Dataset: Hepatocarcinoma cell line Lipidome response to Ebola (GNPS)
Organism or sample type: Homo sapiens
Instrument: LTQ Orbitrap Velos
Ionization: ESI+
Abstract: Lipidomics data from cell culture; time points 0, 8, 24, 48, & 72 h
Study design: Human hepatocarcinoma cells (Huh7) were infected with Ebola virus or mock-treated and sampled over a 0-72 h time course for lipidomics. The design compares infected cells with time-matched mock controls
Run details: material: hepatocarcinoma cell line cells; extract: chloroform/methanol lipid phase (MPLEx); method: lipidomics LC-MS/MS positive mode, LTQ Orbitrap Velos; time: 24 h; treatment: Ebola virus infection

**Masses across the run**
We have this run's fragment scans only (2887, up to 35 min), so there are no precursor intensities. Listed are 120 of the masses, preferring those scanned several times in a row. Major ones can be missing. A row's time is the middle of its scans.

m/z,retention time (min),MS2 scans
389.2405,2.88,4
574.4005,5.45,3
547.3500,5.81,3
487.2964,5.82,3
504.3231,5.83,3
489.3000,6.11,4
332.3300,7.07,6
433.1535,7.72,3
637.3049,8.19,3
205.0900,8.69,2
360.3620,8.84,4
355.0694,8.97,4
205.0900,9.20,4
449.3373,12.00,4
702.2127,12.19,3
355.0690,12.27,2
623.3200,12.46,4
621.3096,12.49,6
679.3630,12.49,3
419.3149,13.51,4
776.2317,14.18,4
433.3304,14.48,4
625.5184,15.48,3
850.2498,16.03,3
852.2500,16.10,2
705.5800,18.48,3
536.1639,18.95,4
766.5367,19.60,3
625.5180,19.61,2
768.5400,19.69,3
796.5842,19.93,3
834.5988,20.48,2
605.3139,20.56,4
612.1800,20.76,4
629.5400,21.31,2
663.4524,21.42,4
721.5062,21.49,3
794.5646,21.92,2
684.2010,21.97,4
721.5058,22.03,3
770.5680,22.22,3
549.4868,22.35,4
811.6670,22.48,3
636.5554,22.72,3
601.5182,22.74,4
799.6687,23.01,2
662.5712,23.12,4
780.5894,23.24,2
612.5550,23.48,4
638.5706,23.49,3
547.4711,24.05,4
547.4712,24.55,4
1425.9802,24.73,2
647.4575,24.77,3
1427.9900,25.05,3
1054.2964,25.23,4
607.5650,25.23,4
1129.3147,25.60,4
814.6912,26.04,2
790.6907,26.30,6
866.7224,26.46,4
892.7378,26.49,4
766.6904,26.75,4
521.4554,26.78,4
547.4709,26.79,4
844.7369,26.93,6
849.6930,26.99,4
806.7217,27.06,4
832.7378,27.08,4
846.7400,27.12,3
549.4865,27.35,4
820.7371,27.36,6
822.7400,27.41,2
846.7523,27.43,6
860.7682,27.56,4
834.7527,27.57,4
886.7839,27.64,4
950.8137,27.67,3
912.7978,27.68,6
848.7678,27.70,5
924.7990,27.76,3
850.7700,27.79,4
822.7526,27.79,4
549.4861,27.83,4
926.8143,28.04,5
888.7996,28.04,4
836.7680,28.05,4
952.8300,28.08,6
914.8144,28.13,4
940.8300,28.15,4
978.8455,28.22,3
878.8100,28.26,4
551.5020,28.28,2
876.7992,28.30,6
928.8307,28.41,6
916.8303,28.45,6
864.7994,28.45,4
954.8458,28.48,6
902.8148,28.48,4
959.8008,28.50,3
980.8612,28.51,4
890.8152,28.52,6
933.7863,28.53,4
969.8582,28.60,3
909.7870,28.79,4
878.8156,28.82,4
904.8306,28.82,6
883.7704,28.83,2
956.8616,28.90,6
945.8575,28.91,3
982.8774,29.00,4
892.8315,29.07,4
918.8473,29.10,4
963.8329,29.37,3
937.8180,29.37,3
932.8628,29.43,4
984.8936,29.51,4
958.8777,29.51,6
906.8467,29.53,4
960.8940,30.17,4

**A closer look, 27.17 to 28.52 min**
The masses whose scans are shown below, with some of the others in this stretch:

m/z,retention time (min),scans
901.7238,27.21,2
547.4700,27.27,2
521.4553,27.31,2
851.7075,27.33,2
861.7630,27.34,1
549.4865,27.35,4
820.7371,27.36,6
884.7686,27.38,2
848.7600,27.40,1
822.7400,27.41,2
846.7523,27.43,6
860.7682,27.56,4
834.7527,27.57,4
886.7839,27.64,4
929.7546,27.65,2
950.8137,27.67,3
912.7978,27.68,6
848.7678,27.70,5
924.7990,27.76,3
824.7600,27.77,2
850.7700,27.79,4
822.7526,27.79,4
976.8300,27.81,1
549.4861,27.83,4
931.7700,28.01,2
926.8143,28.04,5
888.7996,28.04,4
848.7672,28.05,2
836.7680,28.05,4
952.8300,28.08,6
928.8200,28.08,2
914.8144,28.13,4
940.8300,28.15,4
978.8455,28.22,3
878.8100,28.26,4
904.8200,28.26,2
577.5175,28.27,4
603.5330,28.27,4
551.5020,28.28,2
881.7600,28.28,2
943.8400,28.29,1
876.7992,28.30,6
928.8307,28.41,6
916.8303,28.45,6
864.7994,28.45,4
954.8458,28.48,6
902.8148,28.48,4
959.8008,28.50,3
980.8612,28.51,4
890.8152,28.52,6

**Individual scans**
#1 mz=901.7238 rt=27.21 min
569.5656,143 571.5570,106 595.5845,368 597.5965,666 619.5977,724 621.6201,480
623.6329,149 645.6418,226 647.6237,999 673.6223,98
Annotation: The ion is C57H98NaO6+. Estimated probability 0.91. Likely class: Glycerolipids. A better scan would help confirm this.

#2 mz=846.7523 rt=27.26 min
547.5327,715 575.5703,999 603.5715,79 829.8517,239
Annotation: Tentative composition C53H100NO6+. A better scan would help confirm this. Much of the strong signal is not assigned to this ion.

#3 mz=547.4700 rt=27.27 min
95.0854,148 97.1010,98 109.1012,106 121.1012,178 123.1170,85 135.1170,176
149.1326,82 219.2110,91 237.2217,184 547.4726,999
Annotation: The ion is C35H63O4+. Estimated probability 0.97. Likely class: Glycerolipids.

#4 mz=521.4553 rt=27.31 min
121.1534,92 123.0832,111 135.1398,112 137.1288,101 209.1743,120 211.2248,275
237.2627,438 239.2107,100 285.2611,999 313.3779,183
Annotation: Tentative composition C33H61O4+. A better scan would help confirm this. Much of the strong signal is not assigned to this ion.

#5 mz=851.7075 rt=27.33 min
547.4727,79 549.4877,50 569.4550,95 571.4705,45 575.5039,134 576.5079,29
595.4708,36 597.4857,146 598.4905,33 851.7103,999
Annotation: Likely formula C53H96O6 ([M+Na]+, ion C53H96NaO6+). Estimated probability 0.96. Likely class: Glycerolipids.

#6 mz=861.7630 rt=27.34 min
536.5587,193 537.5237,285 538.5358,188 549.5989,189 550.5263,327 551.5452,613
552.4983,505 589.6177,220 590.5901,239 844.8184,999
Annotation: The ion is C53H101N2O6+. This ion alone may not settle the call.

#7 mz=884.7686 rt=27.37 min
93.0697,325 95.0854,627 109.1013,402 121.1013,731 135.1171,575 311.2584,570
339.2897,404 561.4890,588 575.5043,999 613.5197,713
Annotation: triacylglycerol; TG 53:5; C56H98O6; [M+NH4]+. Only the total of carbons and double bonds is known.

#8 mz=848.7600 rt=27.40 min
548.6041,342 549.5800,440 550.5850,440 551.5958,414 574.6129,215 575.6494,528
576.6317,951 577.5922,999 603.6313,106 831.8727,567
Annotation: Tentative composition C53H100NO6+. The selected precursor is its M+2 isotope peak.

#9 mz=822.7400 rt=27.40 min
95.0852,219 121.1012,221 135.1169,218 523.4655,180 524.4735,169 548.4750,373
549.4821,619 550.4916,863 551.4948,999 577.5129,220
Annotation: By mass alone: 135.1169 C10H15+, 121.1012 C9H13+, 95.0852 C7H11+.

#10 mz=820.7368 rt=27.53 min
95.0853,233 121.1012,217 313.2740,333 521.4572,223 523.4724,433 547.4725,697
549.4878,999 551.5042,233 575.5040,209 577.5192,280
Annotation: Lipid: TG 48:2 (C51H94O6, [M+NH4]+). Only the total of carbons and double bonds is known.

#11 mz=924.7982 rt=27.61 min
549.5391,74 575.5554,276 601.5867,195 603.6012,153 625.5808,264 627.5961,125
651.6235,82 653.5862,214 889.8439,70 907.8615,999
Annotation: Tentative composition C59H106NO6+. Much of the strong signal is not assigned to this ion.

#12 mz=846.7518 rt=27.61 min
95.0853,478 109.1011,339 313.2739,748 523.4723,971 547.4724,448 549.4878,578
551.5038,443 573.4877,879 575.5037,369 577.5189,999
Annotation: Peaks explained: 577.5189 C37H69O4+, 573.4877 C37H65O4+, 523.4723 C33H63O4+. [M+NH4]+ of TG 50:3, C53H96O6 (rule-based lipid annotation). Sum composition; the individual chains are not resolved.

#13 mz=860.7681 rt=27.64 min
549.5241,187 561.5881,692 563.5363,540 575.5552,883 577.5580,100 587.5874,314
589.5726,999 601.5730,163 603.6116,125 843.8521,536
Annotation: Tentative composition C54H102NO6+.

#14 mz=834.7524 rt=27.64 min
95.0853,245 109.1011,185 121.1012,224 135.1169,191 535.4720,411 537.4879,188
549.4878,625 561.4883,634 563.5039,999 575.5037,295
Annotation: [M+NH4]+ of TG 49:2, C52H96O6 (rule-based lipid annotation).

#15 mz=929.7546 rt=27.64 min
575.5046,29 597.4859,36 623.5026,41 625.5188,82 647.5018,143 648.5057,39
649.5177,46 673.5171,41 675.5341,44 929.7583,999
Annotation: Likely formula C59H102O6 ([M+Na]+, ion C59H102NaO6+). Estimated probability 0.71.

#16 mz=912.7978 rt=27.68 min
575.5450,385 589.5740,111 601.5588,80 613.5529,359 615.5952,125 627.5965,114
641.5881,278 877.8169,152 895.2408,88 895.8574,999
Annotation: Tentative composition C58H106NO6+.

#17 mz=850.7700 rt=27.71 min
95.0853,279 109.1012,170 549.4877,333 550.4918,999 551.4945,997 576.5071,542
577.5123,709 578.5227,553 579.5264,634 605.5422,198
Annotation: By mass alone: 109.1012 C8H13+, 95.0853 C7H11+.

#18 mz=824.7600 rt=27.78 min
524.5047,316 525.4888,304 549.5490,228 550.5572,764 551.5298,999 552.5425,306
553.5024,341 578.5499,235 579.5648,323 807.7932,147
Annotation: Tentative composition C51H100NO6+. The selected precursor is its M+2 isotope peak.

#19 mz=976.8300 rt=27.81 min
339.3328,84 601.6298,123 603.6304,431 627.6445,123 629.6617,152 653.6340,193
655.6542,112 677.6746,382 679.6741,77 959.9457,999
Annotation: Tentative composition C63H110NO6+.

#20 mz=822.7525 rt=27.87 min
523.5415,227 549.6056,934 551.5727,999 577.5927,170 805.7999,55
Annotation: Tentative composition C51H100NO6+. A better scan would help confirm this.

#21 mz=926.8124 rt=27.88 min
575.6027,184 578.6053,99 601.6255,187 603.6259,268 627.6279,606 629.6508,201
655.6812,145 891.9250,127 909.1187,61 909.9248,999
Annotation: The ion is C59H108NO6+. A better scan would help confirm this.

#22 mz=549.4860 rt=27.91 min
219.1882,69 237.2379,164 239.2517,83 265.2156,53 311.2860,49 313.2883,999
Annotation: The ion is C35H65O4+. A better scan would help confirm this. Much of the strong signal is not assigned to this ion.

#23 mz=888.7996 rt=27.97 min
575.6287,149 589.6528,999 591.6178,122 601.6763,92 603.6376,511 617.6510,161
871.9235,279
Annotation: Tentative composition C56H106NO6+.

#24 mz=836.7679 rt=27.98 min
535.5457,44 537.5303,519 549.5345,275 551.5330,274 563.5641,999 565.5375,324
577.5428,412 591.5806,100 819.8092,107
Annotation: The ion is C52H102NO6+. A better scan would help confirm this.

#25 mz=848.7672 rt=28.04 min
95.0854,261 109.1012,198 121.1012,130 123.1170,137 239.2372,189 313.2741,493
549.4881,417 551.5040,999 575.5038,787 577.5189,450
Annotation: Fragment formulas: 577.5189 C37H69O4+, 575.5038 C37H67O4+, 551.5040 C35H67O4+, 549.4881 C35H65O4+, 313.2741 C19H37O3+, 95.0854 C7H11+. Lipid: TG 50:2 (C53H98O6, [M+NH4]+). Sum composition; the individual chains are not resolved.

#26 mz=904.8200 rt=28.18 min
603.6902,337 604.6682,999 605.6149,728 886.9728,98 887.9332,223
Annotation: Tentative composition C57H108NO6+. The selected precursor is its M+2 isotope peak.

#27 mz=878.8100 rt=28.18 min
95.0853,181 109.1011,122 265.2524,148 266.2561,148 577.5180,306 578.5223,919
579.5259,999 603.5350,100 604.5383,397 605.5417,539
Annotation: Tentative composition C55H106NO6+. The selected precursor is its M+2 isotope peak.

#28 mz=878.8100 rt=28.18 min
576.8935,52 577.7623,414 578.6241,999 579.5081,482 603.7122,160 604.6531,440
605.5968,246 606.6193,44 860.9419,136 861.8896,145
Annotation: Tentative composition C55H106NO6+. The selected precursor is its M+2 isotope peak.

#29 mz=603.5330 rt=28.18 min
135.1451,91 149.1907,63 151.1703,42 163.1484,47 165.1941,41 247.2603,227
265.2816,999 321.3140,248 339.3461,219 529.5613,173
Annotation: Tentative composition C39H71O4+. Much of the strong signal is not assigned to this ion.

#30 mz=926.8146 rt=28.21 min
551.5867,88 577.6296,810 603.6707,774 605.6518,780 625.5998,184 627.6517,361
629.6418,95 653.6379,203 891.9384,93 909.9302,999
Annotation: Tentative composition C59H108NO6+.

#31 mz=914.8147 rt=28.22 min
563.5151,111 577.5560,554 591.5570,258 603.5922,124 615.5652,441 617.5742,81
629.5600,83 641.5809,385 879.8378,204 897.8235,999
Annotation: Tentative composition C58H108NO6+.

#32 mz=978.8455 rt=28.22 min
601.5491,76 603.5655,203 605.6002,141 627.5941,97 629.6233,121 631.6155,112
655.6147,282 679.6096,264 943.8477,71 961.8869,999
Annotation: Tentative composition C63H112NO6+. A better scan would help confirm this.

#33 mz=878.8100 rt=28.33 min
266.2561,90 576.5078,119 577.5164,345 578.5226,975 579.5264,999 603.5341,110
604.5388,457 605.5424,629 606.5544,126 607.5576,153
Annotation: Tentative composition C55H106NO6+. The selected precursor is its M+2 isotope peak.

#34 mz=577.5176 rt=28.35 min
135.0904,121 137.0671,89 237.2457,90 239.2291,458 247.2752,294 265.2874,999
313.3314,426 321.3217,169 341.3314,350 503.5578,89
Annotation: Tentative composition C37H69O4+. A better scan would help confirm this.

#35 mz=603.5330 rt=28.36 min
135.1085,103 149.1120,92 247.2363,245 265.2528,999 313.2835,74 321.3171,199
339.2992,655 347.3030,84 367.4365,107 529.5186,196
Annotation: Tentative composition C39H71O4+.

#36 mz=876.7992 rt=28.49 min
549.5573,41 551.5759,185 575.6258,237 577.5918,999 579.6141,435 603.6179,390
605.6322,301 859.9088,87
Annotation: The ion is C55H106NO6+. A better scan would help confirm this.

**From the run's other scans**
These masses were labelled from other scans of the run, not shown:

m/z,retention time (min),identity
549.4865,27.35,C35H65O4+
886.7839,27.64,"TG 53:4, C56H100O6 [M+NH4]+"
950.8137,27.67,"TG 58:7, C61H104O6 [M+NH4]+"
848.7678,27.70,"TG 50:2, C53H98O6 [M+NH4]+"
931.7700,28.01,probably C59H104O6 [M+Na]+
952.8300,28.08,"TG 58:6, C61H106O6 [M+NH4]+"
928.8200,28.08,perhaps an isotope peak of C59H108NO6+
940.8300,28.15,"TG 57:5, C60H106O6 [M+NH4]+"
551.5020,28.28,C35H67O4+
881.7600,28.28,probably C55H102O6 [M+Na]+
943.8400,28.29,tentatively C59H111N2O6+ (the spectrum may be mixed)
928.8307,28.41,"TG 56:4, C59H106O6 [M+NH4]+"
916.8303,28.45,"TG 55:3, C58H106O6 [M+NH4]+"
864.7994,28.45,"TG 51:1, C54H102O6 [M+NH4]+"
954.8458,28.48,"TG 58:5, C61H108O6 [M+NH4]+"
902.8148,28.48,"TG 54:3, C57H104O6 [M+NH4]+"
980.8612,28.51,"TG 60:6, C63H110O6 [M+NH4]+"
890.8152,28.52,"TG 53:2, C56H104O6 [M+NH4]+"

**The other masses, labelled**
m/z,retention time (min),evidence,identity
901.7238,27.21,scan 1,probably C57H98NaO6+
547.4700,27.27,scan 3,C35H63O4+
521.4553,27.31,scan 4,tentatively C33H61O4+ (the spectrum may be mixed)
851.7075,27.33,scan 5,probably C53H96O6 [M+Na]+
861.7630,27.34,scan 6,probably C53H101N2O6+
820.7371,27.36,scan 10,"TG 48:2, C51H94O6 [M+NH4]+"
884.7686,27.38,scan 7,"TG 53:5, C56H98O6 [M+NH4]+"
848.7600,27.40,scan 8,perhaps an isotope peak of C53H100NO6+
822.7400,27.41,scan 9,unknown
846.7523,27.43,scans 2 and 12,"TG 50:3, C53H96O6 [M+NH4]+"
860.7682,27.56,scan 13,tentatively C54H102NO6+
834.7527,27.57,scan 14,"TG 49:2, C52H96O6 [M+NH4]+"
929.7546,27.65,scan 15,probably C59H102O6 [M+Na]+
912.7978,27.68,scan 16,tentatively C58H106NO6+
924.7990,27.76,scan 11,tentatively C59H106NO6+ (the spectrum may be mixed)
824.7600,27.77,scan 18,perhaps an isotope peak of C51H100NO6+
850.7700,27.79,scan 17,unknown
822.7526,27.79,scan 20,tentatively C51H100NO6+
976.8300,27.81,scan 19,tentatively C63H110NO6+
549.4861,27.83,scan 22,probably C35H65O4+ (the spectrum may be mixed)
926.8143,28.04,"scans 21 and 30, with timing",probably [M+NH4]+ of the molecule that gives 931.7700 (C59H104O6)
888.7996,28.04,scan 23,tentatively C56H106NO6+
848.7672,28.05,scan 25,"TG 50:2, C53H98O6 [M+NH4]+"
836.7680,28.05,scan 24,probably C52H102NO6+
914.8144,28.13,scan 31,tentatively C58H108NO6+
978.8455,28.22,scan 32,tentatively C63H112NO6+
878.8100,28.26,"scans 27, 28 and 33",perhaps an isotope peak of C55H106NO6+
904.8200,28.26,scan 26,perhaps an isotope peak of C57H108NO6+
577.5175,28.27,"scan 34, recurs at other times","tentatively C37H69O4+ (perhaps background, or a peak's tail)"
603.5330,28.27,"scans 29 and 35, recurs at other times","tentatively C39H71O4+ (the spectrum may be mixed) (perhaps background, or a peak's tail)"
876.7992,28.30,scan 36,probably C55H106NO6+
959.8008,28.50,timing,probably [M+Na]+ of the molecule that gives 954.8458 (TG 58:5)

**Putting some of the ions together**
- At 28.01 min, 2 masses probably come from one molecule, C59H104O6: 931.7700 [M+Na]+ and 926.8143 [M+NH4]+.
- At 28.48 min, 2 masses probably come from one molecule, TG 58:5 (C61H108O6): 954.8458 [M+NH4]+ and 959.8008 [M+Na]+.